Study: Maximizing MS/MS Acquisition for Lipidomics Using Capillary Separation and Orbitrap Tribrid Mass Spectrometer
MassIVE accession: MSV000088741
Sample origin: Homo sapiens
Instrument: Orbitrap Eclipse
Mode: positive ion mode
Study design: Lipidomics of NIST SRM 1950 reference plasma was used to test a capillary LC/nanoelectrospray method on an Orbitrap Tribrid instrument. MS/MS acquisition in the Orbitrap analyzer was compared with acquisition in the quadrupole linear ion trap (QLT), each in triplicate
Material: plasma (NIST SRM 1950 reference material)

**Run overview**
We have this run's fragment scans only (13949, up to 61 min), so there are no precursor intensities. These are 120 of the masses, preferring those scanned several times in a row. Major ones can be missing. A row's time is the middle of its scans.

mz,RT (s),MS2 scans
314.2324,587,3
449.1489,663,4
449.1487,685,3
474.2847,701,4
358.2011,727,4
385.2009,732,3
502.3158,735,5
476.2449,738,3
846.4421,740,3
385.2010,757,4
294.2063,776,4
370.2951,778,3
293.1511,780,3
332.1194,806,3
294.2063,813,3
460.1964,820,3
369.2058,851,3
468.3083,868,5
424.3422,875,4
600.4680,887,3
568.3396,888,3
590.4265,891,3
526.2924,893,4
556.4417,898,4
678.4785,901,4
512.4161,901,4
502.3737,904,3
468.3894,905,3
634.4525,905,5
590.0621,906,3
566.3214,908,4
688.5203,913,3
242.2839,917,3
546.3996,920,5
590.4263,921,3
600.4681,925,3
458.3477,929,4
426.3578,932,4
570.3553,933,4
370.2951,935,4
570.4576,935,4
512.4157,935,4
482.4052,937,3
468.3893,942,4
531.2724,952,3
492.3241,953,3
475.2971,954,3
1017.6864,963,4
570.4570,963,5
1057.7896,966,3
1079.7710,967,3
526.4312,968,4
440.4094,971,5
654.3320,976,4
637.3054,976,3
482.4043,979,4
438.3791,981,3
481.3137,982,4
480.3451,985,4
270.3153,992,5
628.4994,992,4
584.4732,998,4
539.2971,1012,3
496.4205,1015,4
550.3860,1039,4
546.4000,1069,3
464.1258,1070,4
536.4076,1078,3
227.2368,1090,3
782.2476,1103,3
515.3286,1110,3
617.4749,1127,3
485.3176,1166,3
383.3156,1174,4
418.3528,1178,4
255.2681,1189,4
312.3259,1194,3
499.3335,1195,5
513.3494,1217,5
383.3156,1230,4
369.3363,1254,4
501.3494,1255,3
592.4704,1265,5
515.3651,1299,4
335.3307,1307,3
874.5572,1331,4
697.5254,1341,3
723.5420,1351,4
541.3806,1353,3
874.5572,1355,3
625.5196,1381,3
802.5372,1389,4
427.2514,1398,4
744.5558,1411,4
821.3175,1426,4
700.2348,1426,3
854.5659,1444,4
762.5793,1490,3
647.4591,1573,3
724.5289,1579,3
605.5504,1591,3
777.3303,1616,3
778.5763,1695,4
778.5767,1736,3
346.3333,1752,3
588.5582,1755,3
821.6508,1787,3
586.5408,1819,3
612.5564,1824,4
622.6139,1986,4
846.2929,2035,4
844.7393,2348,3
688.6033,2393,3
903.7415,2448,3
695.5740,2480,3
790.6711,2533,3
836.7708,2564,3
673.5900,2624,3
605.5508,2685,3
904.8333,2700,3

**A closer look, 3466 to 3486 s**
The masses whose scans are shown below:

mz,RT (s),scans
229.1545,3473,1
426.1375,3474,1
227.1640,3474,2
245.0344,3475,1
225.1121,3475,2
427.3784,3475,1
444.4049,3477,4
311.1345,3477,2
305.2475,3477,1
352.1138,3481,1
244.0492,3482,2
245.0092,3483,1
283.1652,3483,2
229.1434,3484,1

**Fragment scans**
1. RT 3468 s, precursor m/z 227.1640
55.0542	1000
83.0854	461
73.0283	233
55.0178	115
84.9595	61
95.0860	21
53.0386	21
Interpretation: Ion C13H23O3+, likely [M+H]+ of C13H22O3; structure open.
Peak assignments: 83.0854 = C6H11+ | 73.0283 = C3H5O2+ | 55.0542 = C4H7+ | 55.0178 = C3H3O+

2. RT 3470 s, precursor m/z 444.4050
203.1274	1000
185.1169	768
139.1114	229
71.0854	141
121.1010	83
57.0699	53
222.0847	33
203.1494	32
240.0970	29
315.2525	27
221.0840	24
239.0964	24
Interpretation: Ion C26H54NO4+, likely [M+NH4]+ of C26H50O4; structure open. Likely class: Fatty Acyls.
Chance of each structure for C26H50O4 [M+NH4]+: bis (2ethylhexyl) sebacate, CCCCC(CC)COC(=O)CCCCCCCCC(=O)OCC(CC)CCCC, p=22% | Dioctyl sebacate, CCCCCCCCOC(=O)CCCCCCCCC(=O)OCCCCCCCC, p=8% | something else, p=70%
Peak assignments: 203.1274 = C10H19O4+ | 185.1169 = C10H17O3+ | 139.1114 = C9H15O+ | 121.1010 = C9H13+ | 71.0854 = C5H11+ | 57.0699 = C4H9+

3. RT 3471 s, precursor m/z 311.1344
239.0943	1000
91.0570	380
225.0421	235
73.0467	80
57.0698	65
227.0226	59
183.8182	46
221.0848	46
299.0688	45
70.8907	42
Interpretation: Likely siloxane background ion. This scan alone may not settle the call.

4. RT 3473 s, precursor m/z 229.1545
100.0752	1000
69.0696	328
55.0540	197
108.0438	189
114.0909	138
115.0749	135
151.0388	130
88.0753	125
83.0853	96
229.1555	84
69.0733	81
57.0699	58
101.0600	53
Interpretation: Best ion formula, uncertain: C11H21N2O3+.
Peak assignments: 229.1555 = precursor | 115.0749 = C6H11O2+ | 114.0909 = C6H12NO+ | 108.0438 = C6H6NO+ | 101.0600 = C5H9O2+ | 100.0752 = C5H10NO+ | 88.0753 = C4H10NO+ | 83.0853 = C6H11+ | 69.0696 = C5H9+ | 57.0699 = C4H9+ | 55.0540 = C4H7+

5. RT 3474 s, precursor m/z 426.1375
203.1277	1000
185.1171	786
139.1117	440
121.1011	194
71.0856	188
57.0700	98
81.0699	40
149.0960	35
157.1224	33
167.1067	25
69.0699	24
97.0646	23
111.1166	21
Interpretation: Formula candidates: C17H25NNaO10+ 0.53; C23H24NO5S+ 0.34. The first would be C17H25NO10 as [M+Na]+. If C17H25NNaO10+: fragments: 203.1277 C10H19O4+, 185.1171 C10H17O3+, 139.1117 C9H15O+, 121.1011 C9H13+, 71.0856 C5H11+, 57.0700 C4H9+.

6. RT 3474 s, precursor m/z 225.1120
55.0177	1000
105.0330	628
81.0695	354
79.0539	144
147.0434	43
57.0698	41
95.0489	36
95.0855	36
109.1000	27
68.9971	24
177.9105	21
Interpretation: The ion is C12H17O4+.
Peak assignments: 147.0434 = C9H7O2+ | 105.0330 = C7H5O+ | 81.0695 = C6H9+ | 79.0539 = C6H7+ | 57.0698 = C4H9+ | 55.0177 = C3H3O+

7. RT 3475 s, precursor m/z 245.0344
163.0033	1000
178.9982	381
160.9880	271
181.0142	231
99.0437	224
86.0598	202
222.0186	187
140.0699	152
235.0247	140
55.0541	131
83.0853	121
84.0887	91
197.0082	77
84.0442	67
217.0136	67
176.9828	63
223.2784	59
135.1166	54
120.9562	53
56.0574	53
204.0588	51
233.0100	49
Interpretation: Reads as iron adduct ion (FeC8H15NO4+).

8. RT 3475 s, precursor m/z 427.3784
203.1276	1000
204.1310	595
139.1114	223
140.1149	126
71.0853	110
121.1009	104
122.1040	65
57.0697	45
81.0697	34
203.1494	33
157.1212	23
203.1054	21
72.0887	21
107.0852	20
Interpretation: Ion C26H51O4+, likely [M+H]+ of C26H50O4; structure open. Likely class: Fatty Acyls.
Peak assignments: 203.1276 = C10H19O4+ | 139.1114 = C9H15O+ | 121.1009 = C9H13+ | 71.0853 = C5H11+ | 57.0697 = C4H9+

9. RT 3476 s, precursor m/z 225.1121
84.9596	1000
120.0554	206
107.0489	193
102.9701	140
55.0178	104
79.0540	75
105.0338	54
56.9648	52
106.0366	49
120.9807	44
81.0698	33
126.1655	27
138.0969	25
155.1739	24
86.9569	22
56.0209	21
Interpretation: The ion is C12H17O4+. This scan alone may not settle the call. Some main peaks are unassigned, so the spectrum may be mixed.

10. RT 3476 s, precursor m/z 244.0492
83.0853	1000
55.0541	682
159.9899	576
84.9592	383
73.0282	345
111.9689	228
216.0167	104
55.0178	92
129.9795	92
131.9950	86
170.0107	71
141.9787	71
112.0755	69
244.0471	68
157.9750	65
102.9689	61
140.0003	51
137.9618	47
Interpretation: Losses from the precursor: C2H4 to 216.0167. Low-mass fragments fit 112.0755 C6H10NO+, 83.0853 C6H11+, 73.0282 C3H5O2+, 55.0541 C4H7+, 55.0178 C3H3O+.

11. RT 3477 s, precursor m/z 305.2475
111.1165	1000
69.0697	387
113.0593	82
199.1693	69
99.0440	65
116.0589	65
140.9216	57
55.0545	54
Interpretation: The ion is C20H33O2+.
Chance of each structure for C20H32O2 [M+H]+: 1-butan-2-yl-4-[1-(2-cyclohexylethoxy)ethoxy]benzene, CCC(C)c1ccc(OC(C)OCCC2CCCCC2)cc1, p=26% | something else, p=74%
Peak assignments: 199.1693 = C12H23O2+ | 113.0593 = C6H9O2+ | 111.1165 = C8H15+ | 99.0440 = C5H7O2+ | 69.0697 = C5H9+ | 55.0545 = C4H7+

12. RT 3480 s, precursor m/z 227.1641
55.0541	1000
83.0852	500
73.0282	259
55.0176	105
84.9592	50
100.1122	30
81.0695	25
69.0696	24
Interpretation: The ion is C13H23O3+.
Peak assignments: 83.0852 = C6H11+ | 73.0282 = C3H5O2+ | 55.0541 = C4H7+ | 55.0176 = C3H3O+

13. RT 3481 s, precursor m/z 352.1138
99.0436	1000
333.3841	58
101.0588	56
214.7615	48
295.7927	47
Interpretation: Low-mass fragments fit 99.0436 C5H7O2+. Formula candidates: C15H18N3O7+ 0.37.

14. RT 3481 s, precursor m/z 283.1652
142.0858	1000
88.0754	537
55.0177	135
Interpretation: Best ion formula, uncertain: C14H23N2O4+.
Peak assignments: 142.0858 = C7H12NO2+ | 88.0754 = C4H10NO+ | 55.0177 = C3H3O+

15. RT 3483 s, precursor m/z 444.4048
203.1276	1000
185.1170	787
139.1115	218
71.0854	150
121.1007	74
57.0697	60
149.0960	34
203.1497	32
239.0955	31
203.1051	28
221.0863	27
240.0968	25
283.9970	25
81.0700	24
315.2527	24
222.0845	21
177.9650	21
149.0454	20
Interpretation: Ion C26H54NO4+, likely [M+NH4]+ of C26H50O4; structure open. Likely class: Fatty Acyls.
Chance of each structure for C26H50O4 [M+NH4]+: bis (2ethylhexyl) sebacate, CCCCC(CC)COC(=O)CCCCCCCCC(=O)OCC(CC)CCCC, p=22% | Dioctyl sebacate, CCCCCCCCOC(=O)CCCCCCCCC(=O)OCCCCCCCC, p=8% | something else, p=70%
Peak assignments: 203.1276 = C10H19O4+ | 185.1170 = C10H17O3+ | 139.1115 = C9H15O+ | 121.1007 = C9H13+ | 71.0854 = C5H11+ | 57.0697 = C4H9+

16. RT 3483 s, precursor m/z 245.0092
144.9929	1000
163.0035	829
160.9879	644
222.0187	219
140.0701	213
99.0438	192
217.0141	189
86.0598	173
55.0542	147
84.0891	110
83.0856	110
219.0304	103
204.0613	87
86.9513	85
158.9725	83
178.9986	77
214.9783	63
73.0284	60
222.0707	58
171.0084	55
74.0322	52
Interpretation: Losses from the precursor: CO to 217.0141. Low-mass fragments fit 99.0438 C5H7O2+.

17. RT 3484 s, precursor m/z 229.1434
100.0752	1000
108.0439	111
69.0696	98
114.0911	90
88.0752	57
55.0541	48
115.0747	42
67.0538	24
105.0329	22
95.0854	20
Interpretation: Best ion formula, uncertain: C12H21O4+. Another ion of the same compound would help confirm this. Some main peaks are unassigned, so the spectrum may be mixed.

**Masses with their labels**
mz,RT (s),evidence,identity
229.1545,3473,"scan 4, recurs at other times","tentatively C11H21N2O3+ (perhaps background, or a peak's tail)"
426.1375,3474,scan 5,unknown
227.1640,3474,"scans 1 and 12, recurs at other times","probably C13H22O3 [M+H]+ (perhaps background, or a peak's tail)"
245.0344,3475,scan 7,probably an iron adduct ion
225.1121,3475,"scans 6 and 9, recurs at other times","C12H17O4+ (perhaps background, or a peak's tail)"
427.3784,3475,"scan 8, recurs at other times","probably C26H50O4 [M+H]+ (perhaps background, or a peak's tail)"
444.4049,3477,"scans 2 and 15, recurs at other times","probably C26H50O4 [M+NH4]+ (perhaps background, or a peak's tail)"
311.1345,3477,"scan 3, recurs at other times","probably a siloxane background ion (perhaps background, or a peak's tail)"
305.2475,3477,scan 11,C20H33O2+
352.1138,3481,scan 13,unknown
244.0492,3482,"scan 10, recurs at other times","unknown (perhaps background, or a peak's tail)"
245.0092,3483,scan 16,unknown
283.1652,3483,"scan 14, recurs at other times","tentatively C14H23N2O4+ (perhaps background, or a peak's tail)"
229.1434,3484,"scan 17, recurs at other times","tentatively C12H21O4+ (the spectrum may be mixed) (perhaps background, or a peak's tail)"